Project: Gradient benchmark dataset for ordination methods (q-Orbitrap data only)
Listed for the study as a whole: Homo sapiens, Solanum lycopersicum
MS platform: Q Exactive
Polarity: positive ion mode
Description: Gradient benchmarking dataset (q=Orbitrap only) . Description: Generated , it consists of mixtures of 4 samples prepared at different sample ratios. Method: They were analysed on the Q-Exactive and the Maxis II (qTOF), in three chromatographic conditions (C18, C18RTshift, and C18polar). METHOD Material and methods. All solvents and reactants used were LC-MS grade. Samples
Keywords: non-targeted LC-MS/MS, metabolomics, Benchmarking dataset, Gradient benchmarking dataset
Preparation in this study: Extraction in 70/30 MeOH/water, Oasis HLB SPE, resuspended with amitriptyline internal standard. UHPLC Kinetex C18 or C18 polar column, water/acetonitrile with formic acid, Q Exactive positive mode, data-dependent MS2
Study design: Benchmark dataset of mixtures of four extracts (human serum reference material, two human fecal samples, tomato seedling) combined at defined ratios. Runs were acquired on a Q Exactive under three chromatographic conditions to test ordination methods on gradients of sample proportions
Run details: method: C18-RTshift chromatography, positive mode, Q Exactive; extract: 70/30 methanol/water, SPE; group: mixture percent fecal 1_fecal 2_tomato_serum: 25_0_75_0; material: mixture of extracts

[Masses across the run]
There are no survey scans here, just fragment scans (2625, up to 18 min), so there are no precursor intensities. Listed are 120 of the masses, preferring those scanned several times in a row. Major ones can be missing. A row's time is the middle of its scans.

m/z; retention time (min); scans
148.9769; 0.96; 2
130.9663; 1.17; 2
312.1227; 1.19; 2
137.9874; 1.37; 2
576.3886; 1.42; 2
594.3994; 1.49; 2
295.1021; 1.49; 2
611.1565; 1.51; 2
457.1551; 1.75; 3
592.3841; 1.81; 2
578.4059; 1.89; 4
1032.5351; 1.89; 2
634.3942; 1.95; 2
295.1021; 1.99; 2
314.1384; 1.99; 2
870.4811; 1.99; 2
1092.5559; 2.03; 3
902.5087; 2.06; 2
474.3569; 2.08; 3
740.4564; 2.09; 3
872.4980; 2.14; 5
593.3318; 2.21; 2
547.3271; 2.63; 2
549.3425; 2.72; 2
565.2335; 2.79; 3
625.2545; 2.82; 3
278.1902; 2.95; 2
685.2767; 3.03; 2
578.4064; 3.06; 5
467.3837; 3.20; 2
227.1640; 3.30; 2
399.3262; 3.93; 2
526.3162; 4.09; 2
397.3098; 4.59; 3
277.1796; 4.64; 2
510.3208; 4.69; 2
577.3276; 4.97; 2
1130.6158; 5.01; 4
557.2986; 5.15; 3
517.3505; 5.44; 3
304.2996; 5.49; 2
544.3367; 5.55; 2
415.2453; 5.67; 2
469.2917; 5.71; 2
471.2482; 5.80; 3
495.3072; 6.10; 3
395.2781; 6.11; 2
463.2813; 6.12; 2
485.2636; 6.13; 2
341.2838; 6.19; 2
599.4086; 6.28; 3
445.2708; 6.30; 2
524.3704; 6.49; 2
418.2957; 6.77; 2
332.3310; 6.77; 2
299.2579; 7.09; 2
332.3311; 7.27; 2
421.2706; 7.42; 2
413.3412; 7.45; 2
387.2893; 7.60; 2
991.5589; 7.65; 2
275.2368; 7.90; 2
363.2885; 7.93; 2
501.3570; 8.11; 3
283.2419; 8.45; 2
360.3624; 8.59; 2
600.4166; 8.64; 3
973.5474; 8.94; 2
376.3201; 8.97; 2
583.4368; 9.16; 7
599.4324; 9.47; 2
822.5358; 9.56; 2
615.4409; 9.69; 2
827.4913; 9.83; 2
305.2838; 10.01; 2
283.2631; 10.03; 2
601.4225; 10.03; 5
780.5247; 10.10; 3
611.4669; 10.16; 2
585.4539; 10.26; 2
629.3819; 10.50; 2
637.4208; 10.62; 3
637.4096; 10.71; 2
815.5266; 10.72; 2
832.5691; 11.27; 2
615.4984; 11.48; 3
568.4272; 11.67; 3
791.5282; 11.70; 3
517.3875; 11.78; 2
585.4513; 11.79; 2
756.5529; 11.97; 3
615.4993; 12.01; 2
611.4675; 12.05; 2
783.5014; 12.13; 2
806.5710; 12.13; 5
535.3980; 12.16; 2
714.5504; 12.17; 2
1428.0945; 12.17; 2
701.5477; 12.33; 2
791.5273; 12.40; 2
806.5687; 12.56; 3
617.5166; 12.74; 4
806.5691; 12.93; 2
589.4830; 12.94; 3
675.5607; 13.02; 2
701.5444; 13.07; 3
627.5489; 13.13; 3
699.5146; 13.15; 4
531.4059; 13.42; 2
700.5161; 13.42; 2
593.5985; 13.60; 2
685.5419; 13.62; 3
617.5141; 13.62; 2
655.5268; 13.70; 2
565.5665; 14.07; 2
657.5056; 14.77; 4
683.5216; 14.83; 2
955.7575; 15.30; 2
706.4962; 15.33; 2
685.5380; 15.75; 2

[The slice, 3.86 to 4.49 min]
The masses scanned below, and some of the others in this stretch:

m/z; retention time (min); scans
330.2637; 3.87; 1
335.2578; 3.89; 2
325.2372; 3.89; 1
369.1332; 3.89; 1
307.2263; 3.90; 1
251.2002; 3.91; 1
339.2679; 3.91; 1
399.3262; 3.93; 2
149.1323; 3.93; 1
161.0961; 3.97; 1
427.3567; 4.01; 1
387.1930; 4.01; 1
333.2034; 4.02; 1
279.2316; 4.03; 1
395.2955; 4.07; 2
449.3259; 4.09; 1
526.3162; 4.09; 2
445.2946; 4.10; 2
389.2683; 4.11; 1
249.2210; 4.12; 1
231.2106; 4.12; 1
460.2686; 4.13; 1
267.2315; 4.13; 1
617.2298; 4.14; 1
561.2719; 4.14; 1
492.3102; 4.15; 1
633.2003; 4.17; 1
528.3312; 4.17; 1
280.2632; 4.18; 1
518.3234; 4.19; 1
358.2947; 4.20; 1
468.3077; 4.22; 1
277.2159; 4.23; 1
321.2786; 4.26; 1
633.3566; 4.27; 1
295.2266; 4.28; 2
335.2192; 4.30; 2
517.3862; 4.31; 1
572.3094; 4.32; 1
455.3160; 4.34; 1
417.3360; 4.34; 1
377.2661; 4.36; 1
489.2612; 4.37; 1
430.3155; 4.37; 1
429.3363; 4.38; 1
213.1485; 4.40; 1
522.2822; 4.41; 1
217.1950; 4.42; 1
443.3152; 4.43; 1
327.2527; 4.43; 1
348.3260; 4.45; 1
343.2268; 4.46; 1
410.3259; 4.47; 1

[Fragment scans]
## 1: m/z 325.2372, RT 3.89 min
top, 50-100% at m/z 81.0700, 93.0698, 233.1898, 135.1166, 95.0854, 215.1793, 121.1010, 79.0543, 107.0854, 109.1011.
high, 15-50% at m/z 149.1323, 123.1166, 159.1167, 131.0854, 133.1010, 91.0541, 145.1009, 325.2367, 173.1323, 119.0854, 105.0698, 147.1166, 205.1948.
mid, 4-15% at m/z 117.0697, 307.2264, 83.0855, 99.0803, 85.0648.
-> The ion is C19H33O4+.
Peak formulas, by exact mass:
m/z 79.0543 C6H7+
m/z 81.0700 C6H9+
m/z 83.0855 C6H11+
m/z 85.0648 C5H9O+
m/z 91.0541 C7H7+
m/z 93.0698 C7H9+
m/z 95.0854 C7H11+
m/z 99.0803 C6H11O+
m/z 105.0698 C8H9+
m/z 107.0854 C8H11+
m/z 109.1011 C8H13+
m/z 117.0697 C9H9+
m/z 119.0854 C9H11+
m/z 131.0854 C10H11+
m/z 145.1009 C11H13+
m/z 149.1323 C11H17+
m/z 159.1167 C12H15+
m/z 173.1323 C13H17+
m/z 205.1948 C15H25+
m/z 215.1793 C16H23+
m/z 233.1898 C16H25O+ (C3H8O3 lost)
m/z 307.2264 C19H31O3+ (H2O lost)
m/z 325.2367 C19H33O4+ (precursor)

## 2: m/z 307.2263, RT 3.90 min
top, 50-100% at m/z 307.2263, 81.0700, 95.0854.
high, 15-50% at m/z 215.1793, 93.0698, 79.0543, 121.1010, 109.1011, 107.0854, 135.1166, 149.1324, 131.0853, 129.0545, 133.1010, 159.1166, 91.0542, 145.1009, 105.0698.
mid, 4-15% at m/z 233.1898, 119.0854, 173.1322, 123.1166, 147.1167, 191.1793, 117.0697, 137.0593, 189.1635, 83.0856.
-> The ion is C19H31O3+.
Peak formulas, by exact mass:
m/z 79.0543 C6H7+
m/z 81.0700 C6H9+
m/z 83.0856 C6H11+
m/z 91.0542 C7H7+
m/z 93.0698 C7H9+
m/z 95.0854 C7H11+
m/z 105.0698 C8H9+
m/z 107.0854 C8H11+
m/z 109.1011 C8H13+
m/z 117.0697 C9H9+
m/z 119.0854 C9H11+
m/z 129.0545 C6H9O3+
m/z 131.0853 C10H11+
m/z 137.0593 C8H9O2+
m/z 145.1009 C11H13+
m/z 149.1324 C11H17+
m/z 159.1166 C12H15+
m/z 173.1322 C13H17+
m/z 189.1635 C14H21+
m/z 191.1793 C14H23+
m/z 215.1793 C16H23+ (C3H8O3 lost)
m/z 233.1898 C16H25O+ (C3H6O2 lost)
m/z 307.2263 C19H31O3+ (precursor)

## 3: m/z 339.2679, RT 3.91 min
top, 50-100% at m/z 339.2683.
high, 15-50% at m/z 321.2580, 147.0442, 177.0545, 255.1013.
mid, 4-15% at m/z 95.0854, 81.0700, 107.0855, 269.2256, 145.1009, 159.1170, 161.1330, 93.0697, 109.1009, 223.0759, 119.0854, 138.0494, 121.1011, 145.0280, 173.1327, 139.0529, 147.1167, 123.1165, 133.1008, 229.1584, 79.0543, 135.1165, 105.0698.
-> Best ion formula, uncertain: C24H35O+. Possibly formed in the source.
Peak formulas, by exact mass:
m/z 79.0543 C6H7+
m/z 81.0700 C6H9+
m/z 93.0697 C7H9+
m/z 95.0854 C7H11+
m/z 105.0698 C8H9+
m/z 107.0855 C8H11+
m/z 109.1009 C8H13+
m/z 119.0854 C9H11+
m/z 145.1009 C11H13+
m/z 159.1170 C12H15+
m/z 161.1330 C12H17+
m/z 173.1327 C13H17+
m/z 229.1584 C16H21O+
m/z 269.2256 C20H29+ (C4H6O lost)
m/z 321.2580 C24H33+ (H2O lost)
m/z 339.2683 C24H35O+ (precursor)

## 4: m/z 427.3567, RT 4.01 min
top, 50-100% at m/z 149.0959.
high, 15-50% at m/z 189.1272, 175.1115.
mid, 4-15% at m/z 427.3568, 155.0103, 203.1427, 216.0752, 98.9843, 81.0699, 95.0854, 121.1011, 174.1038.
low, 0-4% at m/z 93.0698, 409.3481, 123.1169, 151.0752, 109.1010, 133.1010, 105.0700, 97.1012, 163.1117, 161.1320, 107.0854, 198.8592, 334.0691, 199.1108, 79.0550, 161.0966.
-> The ion is C29H47O2+.
Peak formulas, by exact mass:
m/z 81.0699 C6H9+
m/z 95.0854 C7H11+
m/z 149.0959 C10H13O+
m/z 175.1115 C12H15O+
m/z 189.1272 C13H17O+
m/z 203.1427 C14H19O+
m/z 427.3568 C29H47O2+ (precursor)

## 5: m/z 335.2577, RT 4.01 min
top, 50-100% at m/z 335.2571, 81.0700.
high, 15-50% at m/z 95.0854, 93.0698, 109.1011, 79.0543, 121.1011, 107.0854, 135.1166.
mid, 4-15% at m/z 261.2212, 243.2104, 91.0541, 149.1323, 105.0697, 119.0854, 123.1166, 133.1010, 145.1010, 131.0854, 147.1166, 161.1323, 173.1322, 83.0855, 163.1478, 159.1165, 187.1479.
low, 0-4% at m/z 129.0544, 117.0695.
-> The ion is C21H35O3+.
Peak formulas, by exact mass:
m/z 79.0543 C6H7+
m/z 81.0700 C6H9+
m/z 83.0855 C6H11+
m/z 91.0541 C7H7+
m/z 93.0698 C7H9+
m/z 95.0854 C7H11+
m/z 105.0697 C8H9+
m/z 107.0854 C8H11+
m/z 109.1011 C8H13+
m/z 117.0695 C9H9+
m/z 119.0854 C9H11+
m/z 129.0544 C6H9O3+
m/z 131.0854 C10H11+
m/z 145.1010 C11H13+
m/z 149.1323 C11H17+
m/z 159.1165 C12H15+
m/z 161.1323 C12H17+
m/z 163.1478 C12H19+
m/z 173.1322 C13H17+
m/z 187.1479 C14H19+
m/z 243.2104 C18H27+ (C3H8O3 lost)
m/z 261.2212 C18H29O+ (C3H6O2 lost)
m/z 335.2571 C21H35O3+ (precursor)

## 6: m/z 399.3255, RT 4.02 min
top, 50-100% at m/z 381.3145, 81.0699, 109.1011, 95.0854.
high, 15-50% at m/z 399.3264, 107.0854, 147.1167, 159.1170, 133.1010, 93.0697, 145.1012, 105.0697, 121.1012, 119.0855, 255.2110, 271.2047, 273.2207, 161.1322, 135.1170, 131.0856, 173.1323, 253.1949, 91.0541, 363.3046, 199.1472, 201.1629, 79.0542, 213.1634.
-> The ion is C27H43O2+. Class: Steroids and steroid derivatives.
Peak formulas, by exact mass:
m/z 79.0542 C6H7+
m/z 81.0699 C6H9+
m/z 91.0541 C7H7+
m/z 93.0697 C7H9+
m/z 95.0854 C7H11+
m/z 105.0697 C8H9+
m/z 107.0854 C8H11+
m/z 109.1011 C8H13+
m/z 119.0855 C9H11+
m/z 131.0856 C10H11+
m/z 145.1012 C11H13+
m/z 159.1170 C12H15+
m/z 161.1322 C12H17+
m/z 173.1323 C13H17+
m/z 199.1472 C15H19+
m/z 201.1629 C15H21+
m/z 213.1634 C16H21+
m/z 253.1949 C19H25+
m/z 255.2110 C19H27+
m/z 271.2047 C19H27O+
m/z 273.2207 C19H29O+
m/z 363.3046 C27H39+ (2 H2O lost)
m/z 381.3145 C27H41O+ (H2O lost)
m/z 399.3264 C27H43O2+ (precursor)

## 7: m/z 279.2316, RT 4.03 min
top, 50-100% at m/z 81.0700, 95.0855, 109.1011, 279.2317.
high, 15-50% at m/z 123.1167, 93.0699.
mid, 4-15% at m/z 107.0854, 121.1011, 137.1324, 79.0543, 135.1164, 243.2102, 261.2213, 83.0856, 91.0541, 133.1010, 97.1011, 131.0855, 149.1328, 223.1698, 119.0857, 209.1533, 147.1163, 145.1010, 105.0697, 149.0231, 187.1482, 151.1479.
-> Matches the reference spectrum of FA 18:3: C18H30O2, ion [M+H]+.
Peak formulas, by exact mass:
m/z 79.0543 C6H7+
m/z 81.0700 C6H9+
m/z 83.0856 C6H11+
m/z 91.0541 C7H7+
m/z 93.0699 C7H9+
m/z 95.0855 C7H11+
m/z 97.1011 C7H13+
m/z 105.0697 C8H9+
m/z 107.0854 C8H11+
m/z 109.1011 C8H13+
m/z 119.0857 C9H11+
m/z 131.0855 C10H11+
m/z 137.1324 C10H17+
m/z 145.1010 C11H13+
m/z 149.1328 C11H17+
m/z 151.1479 C11H19+
m/z 209.1533 C13H21O2+ (C5H10 lost)
m/z 223.1698 C14H23O2+ (C4H8 lost)
m/z 243.2102 C18H27+ (2 H2O lost)
m/z 261.2213 C18H29O+ (H2O lost)
m/z 279.2317 C18H31O2+ (precursor)

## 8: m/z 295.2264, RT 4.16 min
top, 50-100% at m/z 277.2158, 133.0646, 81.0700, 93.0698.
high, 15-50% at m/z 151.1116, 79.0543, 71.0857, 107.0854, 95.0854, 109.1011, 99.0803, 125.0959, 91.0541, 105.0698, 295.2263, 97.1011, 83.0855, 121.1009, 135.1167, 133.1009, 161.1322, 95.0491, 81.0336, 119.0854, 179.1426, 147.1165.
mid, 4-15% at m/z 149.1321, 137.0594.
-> The ion is C18H31O3+.
Peak formulas, by exact mass:
m/z 71.0857 C5H11+
m/z 79.0543 C6H7+
m/z 81.0336 C5H5O+
m/z 81.0700 C6H9+
m/z 83.0855 C6H11+
m/z 91.0541 C7H7+
m/z 93.0698 C7H9+
m/z 95.0491 C6H7O+
m/z 95.0854 C7H11+
m/z 97.1011 C7H13+
m/z 99.0803 C6H11O+
m/z 105.0698 C8H9+
m/z 107.0854 C8H11+
m/z 109.1011 C8H13+
m/z 119.0854 C9H11+
m/z 125.0959 C8H13O+
m/z 133.0646 C9H9O+
m/z 137.0594 C8H9O2+
m/z 149.1321 C11H17+
m/z 151.1116 C10H15O+
m/z 161.1322 C12H17+
m/z 179.1426 C12H19O+
m/z 277.2158 C18H29O2+ (H2O lost)
m/z 295.2263 C18H31O3+ (precursor)

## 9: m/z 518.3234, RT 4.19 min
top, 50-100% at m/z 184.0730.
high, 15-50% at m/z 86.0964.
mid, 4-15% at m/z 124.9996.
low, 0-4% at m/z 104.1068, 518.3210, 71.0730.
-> lysophosphatidylcholine; LPC 18:3; C26H48NO7P; [M+H]+.
Peak formulas, by exact mass:
m/z 86.0964 C5H12N+
m/z 124.9996 C2H6O4P+
m/z 184.0730 C5H15NO4P+
m/z 518.3210 C26H49NO7P+ (precursor)

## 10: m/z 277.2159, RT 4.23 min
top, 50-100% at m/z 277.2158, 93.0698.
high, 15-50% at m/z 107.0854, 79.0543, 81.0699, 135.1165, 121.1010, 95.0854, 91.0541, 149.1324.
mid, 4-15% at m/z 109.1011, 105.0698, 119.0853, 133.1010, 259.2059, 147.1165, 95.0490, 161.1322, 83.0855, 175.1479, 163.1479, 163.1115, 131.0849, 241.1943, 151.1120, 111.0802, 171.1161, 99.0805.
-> The ion is C18H29O2+.
Peak formulas, by exact mass:
m/z 79.0543 C6H7+
m/z 81.0699 C6H9+
m/z 83.0855 C6H11+
m/z 91.0541 C7H7+
m/z 93.0698 C7H9+
m/z 95.0490 C6H7O+
m/z 95.0854 C7H11+
m/z 99.0805 C6H11O+
m/z 105.0698 C8H9+
m/z 107.0854 C8H11+
m/z 109.1011 C8H13+
m/z 111.0802 C7H11O+
m/z 119.0853 C9H11+
m/z 131.0849 C10H11+
m/z 149.1324 C11H17+
m/z 151.1120 C10H15O+
m/z 161.1322 C12H17+
m/z 163.1115 C11H15O+
m/z 163.1479 C12H19+
m/z 175.1479 C13H19+
m/z 241.1943 C18H25+ (2 H2O lost)
m/z 259.2059 C18H27O+ (H2O lost)
m/z 277.2158 C18H29O2+ (precursor)

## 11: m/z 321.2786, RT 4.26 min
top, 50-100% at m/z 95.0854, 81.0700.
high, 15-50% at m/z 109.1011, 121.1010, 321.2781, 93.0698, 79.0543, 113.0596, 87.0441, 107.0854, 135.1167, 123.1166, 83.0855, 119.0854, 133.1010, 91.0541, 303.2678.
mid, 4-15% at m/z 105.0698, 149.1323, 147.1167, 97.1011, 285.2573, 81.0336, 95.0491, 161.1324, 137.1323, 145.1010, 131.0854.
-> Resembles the [M+H]+ spectrum of FA 20:2 (m/z 309.2788); the precursor differs by +C. (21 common, 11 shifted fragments) Ion C21H37O2+, neutral C21H36O2. The formula is firmer than the structure.
Peak formulas, by exact mass:
m/z 79.0543 C6H7+
m/z 81.0700 C6H9+
m/z 83.0855 C6H11+
m/z 91.0541 C7H7+
m/z 93.0698 C7H9+
m/z 95.0491 C6H7O+
m/z 95.0854 C7H11+
m/z 97.1011 C7H13+
m/z 105.0698 C8H9+
m/z 107.0854 C8H11+
m/z 109.1011 C8H13+
m/z 119.0854 C9H11+
m/z 131.0854 C10H11+
m/z 137.1323 C10H17+
m/z 145.1010 C11H13+
m/z 149.1323 C11H17+
m/z 161.1324 C12H17+
m/z 285.2573 C21H33+ (2 H2O lost)
m/z 303.2678 C21H35O+ (H2O lost)
m/z 321.2781 C21H37O2+ (precursor)

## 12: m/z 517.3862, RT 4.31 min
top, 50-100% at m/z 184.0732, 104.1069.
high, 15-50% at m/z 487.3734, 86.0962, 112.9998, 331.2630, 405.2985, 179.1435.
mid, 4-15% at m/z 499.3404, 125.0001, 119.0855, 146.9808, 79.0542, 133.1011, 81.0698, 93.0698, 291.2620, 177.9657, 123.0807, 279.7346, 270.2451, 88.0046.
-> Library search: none. No confident formula. Low-mass fragments fit 123.0807 C8H11O+, 119.0855 C9H11+, 104.1069 C5H14NO+, 93.0698 C7H9+, 86.0962 C5H12N+, 81.0698 C6H9+, 79.0542 C6H7+. Commonly read as 104.1069 (choline), though other structures fit.

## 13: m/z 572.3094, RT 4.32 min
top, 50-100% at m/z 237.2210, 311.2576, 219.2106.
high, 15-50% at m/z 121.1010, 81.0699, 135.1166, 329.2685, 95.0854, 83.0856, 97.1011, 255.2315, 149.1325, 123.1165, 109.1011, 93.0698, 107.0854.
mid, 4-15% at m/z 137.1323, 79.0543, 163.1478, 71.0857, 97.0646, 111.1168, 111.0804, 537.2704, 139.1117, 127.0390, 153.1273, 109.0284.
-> Probably SQMG 16:1, C25H46O11S, as [M+NH4]+.
Peak formulas, by exact mass:
m/z 71.0857 C5H11+
m/z 79.0543 C6H7+
m/z 81.0699 C6H9+
m/z 83.0856 C6H11+
m/z 93.0698 C7H9+
m/z 95.0854 C7H11+
m/z 97.0646 C6H9O+
m/z 97.1011 C7H13+
m/z 107.0854 C8H11+
m/z 109.0284 C6H5O2+
m/z 109.1011 C8H13+
m/z 111.0804 C7H11O+
m/z 111.1168 C8H15+
m/z 127.0390 C6H7O3+
m/z 137.1323 C10H17+
m/z 139.1117 C9H15O+
m/z 149.1325 C11H17+
m/z 153.1273 C10H17O+
m/z 163.1478 C12H19+
m/z 219.2106 C16H27+
m/z 237.2210 C16H29O+
m/z 255.2315 C16H31O2+
m/z 311.2576 C19H35O3+
m/z 329.2685 C19H37O4+
m/z 537.2704 C25H45O10S+ (H2O + NH3 lost)

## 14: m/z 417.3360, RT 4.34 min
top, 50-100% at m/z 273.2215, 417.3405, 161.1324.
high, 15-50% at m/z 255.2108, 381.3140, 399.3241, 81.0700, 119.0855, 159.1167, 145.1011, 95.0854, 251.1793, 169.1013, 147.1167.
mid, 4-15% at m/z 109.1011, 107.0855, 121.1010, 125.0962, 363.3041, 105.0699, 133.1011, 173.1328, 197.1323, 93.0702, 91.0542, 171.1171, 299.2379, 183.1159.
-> Level 3: C27H44O3 | [M+H]+ | Tigogenin or isomer | CC1CCC2(OC1)OC1CC3C4CCC5CC(O)CCC5(C)C4CCC3(C)C1C2C.
Peak formulas, by exact mass:
m/z 81.0700 C6H9+
m/z 91.0542 C7H7+
m/z 93.0702 C7H9+
m/z 95.0854 C7H11+
m/z 105.0699 C8H9+
m/z 107.0855 C8H11+
m/z 109.1011 C8H13+
m/z 119.0855 C9H11+
m/z 125.0962 C8H13O+
m/z 145.1011 C11H13+
m/z 159.1167 C12H15+
m/z 161.1324 C12H17+
m/z 173.1328 C13H17+
m/z 255.2108 C19H27+
m/z 273.2215 C19H29O+
m/z 417.3405 C27H45O3+ (precursor)

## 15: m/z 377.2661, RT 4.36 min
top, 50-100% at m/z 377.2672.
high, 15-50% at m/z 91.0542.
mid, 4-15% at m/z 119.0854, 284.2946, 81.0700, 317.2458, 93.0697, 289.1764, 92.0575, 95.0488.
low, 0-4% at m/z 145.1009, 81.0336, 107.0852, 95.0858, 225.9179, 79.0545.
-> Best ion formula, uncertain: C21H38NaO4+.
Peak formulas, by exact mass:
m/z 79.0545 C6H7+
m/z 81.0336 C5H5O+
m/z 81.0700 C6H9+
m/z 91.0542 C7H7+
m/z 93.0697 C7H9+
m/z 95.0488 C6H7O+
m/z 95.0858 C7H11+
m/z 107.0852 C8H11+
m/z 119.0854 C9H11+
m/z 145.1009 C11H13+
m/z 289.1764 C16H26NaO3+ (C5H12O lost)
m/z 317.2458 C19H34NaO2+ (C2H4O2 lost)
m/z 377.2672 C21H38NaO4+ (precursor)

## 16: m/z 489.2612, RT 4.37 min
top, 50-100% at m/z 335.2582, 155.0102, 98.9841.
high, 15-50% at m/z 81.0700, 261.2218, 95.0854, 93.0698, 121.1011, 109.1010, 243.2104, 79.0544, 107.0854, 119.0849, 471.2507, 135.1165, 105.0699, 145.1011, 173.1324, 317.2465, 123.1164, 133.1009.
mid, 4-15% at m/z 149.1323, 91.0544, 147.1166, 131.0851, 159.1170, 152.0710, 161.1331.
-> Best ion formula, uncertain: C24H42O8P+.
Peak formulas, by exact mass:
m/z 79.0544 C6H7+
m/z 81.0700 C6H9+
m/z 91.0544 C7H7+
m/z 93.0698 C7H9+
m/z 95.0854 C7H11+
m/z 98.9841 H4O4P+
m/z 105.0699 C8H9+
m/z 107.0854 C8H11+
m/z 109.1010 C8H13+
m/z 119.0849 C9H11+
m/z 131.0851 C10H11+
m/z 145.1011 C11H13+
m/z 149.1323 C11H17+
m/z 155.0102 C3H8O5P+
m/z 159.1170 C12H15+
m/z 161.1331 C12H17+
m/z 173.1324 C13H17+
m/z 243.2104 C18H27+
m/z 261.2218 C18H29O+
m/z 317.2465 C21H33O2+
m/z 335.2582 C21H35O3+
m/z 471.2507 C24H40O7P+ (H2O lost)

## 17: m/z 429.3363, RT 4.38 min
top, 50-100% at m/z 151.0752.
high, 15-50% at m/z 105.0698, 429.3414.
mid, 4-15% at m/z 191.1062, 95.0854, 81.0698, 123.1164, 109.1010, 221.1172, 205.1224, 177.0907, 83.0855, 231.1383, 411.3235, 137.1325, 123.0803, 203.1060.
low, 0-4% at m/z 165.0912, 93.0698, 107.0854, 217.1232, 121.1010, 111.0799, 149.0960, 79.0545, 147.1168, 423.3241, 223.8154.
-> The ion is C28H45O3+.
Peak formulas, by exact mass:
m/z 81.0698 C6H9+
m/z 83.0855 C6H11+
m/z 95.0854 C7H11+
m/z 105.0698 C8H9+
m/z 109.1010 C8H13+
m/z 123.0803 C8H11O+
m/z 137.1325 C10H17+
m/z 151.0752 C9H11O2+
m/z 177.0907 C11H13O2+
m/z 191.1062 C12H15O2+
m/z 203.1060 C13H15O2+
m/z 205.1224 C13H17O2+
m/z 221.1172 C13H17O3+
m/z 231.1383 C15H19O2+

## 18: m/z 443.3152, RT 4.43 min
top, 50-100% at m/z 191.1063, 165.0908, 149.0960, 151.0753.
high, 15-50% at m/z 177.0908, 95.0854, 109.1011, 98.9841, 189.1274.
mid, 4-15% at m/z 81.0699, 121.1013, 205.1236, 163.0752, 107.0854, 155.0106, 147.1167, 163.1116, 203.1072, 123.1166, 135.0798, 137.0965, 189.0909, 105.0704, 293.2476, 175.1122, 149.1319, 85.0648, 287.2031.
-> Likely formula C28H42O4 ([M+H]+, ion C28H43O4+).
Peak formulas, by exact mass:
m/z 81.0699 C6H9+
m/z 85.0648 C5H9O+
m/z 95.0854 C7H11+
m/z 105.0704 C8H9+
m/z 107.0854 C8H11+
m/z 109.1011 C8H13+
m/z 135.0798 C9H11O+
m/z 137.0965 C9H13O+
m/z 149.0960 C10H13O+
m/z 149.1319 C11H17+
m/z 151.0753 C9H11O2+
m/z 163.0752 C10H11O2+
m/z 163.1116 C11H15O+
m/z 165.0908 C10H13O2+
m/z 175.1122 C12H15O+
m/z 177.0908 C11H13O2+
m/z 189.0909 C12H13O2+
m/z 189.1274 C13H17O+
m/z 191.1063 C12H15O2+
m/z 203.1072 C13H15O2+
m/z 293.2476 C19H33O2+
Ranked candidates for C28H42O4 [M+H]+:
CC(=CCCC(C)=CCCC1(C)CCc2cc(O)c(C)c(C)c2O1)CCC=C(CO)CO, p=0.08
CC(=CCCC1(C)CCc2c(C)c(O)cc(C)c2O1)CCC=C(C)CCCC(C)C(=O)O, p=0.05
CC(=CCCC1(C)CCc2cc(O)c(C)c(C)c2O1)CCC=C(C)CCCC(C)C(=O)O (in silico), p=0.03
not listed, p=0.84

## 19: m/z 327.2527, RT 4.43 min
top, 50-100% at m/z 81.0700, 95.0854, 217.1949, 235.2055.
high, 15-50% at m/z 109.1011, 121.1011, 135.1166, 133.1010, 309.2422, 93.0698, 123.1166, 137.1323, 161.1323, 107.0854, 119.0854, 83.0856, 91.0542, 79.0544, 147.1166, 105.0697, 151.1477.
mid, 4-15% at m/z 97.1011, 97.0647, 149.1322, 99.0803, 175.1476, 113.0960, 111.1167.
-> A weak lead: MG 16:2, C19H34O4, [M+H]+.
Peak formulas, by exact mass:
m/z 79.0544 C6H7+
m/z 81.0700 C6H9+
m/z 83.0856 C6H11+
m/z 91.0542 C7H7+
m/z 93.0698 C7H9+
m/z 95.0854 C7H11+
m/z 97.0647 C6H9O+
m/z 97.1011 C7H13+
m/z 99.0803 C6H11O+
m/z 105.0697 C8H9+
m/z 107.0854 C8H11+
m/z 109.1011 C8H13+
m/z 111.1167 C8H15+
m/z 113.0960 C7H13O+
m/z 119.0854 C9H11+
m/z 137.1323 C10H17+
m/z 149.1322 C11H17+
m/z 151.1477 C11H19+
m/z 161.1323 C12H17+
m/z 175.1476 C13H19+
m/z 217.1949 C16H25+
m/z 235.2055 C16H27O+ (C3H8O3 lost)
m/z 309.2422 C19H33O3+ (H2O lost)

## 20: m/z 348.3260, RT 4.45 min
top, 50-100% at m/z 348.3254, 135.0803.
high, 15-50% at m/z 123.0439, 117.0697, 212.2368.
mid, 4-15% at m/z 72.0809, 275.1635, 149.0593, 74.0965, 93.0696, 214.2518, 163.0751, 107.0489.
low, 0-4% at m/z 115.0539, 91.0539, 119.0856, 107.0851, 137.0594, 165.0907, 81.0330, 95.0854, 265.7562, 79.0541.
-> The ion is C23H42NO+.
Peak formulas, by exact mass:
m/z 72.0809 C4H10N+
m/z 74.0965 C4H12N+
m/z 91.0539 C7H7+
m/z 93.0696 C7H9+
m/z 107.0489 C7H7O+
m/z 115.0539 C9H7+
m/z 117.0697 C9H9+
m/z 119.0856 C9H11+
m/z 135.0803 C9H11O+
m/z 212.2368 C14H30N+
m/z 214.2518 C14H32N+
m/z 348.3254 C23H42NO+ (precursor)
Ranked candidates for C23H42NO [M]+:
dodecyl-[[2-(1-hydroxyethyl)phenyl]methyl]-dimethylazanium, CCCCCCCCCCCC[N+](C)(C)Cc1ccccc1C(C)O, p=0.15
CCCCCCCCCCCC[N+](C)(C)C(C)C(O)c1ccccc1, p=0.05
not listed, p=0.80

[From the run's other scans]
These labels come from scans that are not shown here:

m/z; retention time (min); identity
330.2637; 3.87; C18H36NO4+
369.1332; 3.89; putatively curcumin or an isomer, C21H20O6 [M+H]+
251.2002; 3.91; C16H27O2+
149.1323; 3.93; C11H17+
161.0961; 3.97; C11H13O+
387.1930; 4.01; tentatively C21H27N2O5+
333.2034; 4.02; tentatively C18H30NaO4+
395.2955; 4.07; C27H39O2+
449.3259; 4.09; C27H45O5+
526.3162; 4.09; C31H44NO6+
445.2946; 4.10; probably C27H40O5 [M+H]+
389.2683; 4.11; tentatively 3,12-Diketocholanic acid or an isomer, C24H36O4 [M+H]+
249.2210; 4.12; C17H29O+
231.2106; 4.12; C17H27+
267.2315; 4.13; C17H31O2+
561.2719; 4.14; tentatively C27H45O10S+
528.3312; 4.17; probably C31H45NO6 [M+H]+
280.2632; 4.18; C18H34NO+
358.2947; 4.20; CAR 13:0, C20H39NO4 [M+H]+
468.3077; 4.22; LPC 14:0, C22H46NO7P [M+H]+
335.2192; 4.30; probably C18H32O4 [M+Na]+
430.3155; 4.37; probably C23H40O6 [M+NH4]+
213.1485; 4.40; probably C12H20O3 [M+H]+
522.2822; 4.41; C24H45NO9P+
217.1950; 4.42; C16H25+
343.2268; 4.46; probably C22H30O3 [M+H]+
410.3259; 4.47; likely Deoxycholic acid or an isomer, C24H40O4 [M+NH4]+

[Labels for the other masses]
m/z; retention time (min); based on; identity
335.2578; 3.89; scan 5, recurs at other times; C21H35O3+ (perhaps background, or a peak's tail)
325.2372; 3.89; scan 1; C19H33O4+
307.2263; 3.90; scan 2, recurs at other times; C19H31O3+ (perhaps background, or a peak's tail)
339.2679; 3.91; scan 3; tentatively C24H35O+
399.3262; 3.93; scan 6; C27H43O2+
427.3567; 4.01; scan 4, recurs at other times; C29H47O2+ (perhaps background, or a peak's tail)
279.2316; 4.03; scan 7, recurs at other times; putatively FA 18:3, C18H30O2 [M+H]+ (perhaps background, or a peak's tail)
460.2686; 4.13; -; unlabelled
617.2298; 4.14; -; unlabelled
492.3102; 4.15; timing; probably [M+H-2H2O]+ of the molecule that gives 528.3312 (C31H45NO6)
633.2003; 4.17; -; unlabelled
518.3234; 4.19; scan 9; LPC 18:3, C26H48NO7P [M+H]+
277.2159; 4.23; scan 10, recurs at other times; C18H29O2+ (perhaps background, or a peak's tail)
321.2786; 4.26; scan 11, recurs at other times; probably C21H36O2 [M+H]+ (perhaps background, or a peak's tail)
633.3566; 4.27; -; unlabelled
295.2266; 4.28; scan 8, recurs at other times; C18H31O3+ (perhaps background, or a peak's tail)
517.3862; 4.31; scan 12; unlabelled
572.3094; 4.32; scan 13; likely SQMG 16:1, C25H46O11S [M+NH4]+
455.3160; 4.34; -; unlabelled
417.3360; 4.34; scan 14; tentatively Tigogenin or an isomer, C27H44O3 [M+H]+
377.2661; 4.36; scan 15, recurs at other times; tentatively C21H38NaO4+ (perhaps background, or a peak's tail)
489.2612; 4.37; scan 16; tentatively C24H42O8P+
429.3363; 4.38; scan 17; C28H45O3+
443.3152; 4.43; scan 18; probably C28H42O4 [M+H]+
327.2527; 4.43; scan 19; tentatively MG 16:2, C19H34O4 [M+H]+
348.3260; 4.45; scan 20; C23H42NO+

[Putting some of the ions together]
- At 4.17 min, 2 masses probably come from one molecule, C31H45NO6: 528.3312 [M+H]+ and 492.3102 [M+H-2H2O]+.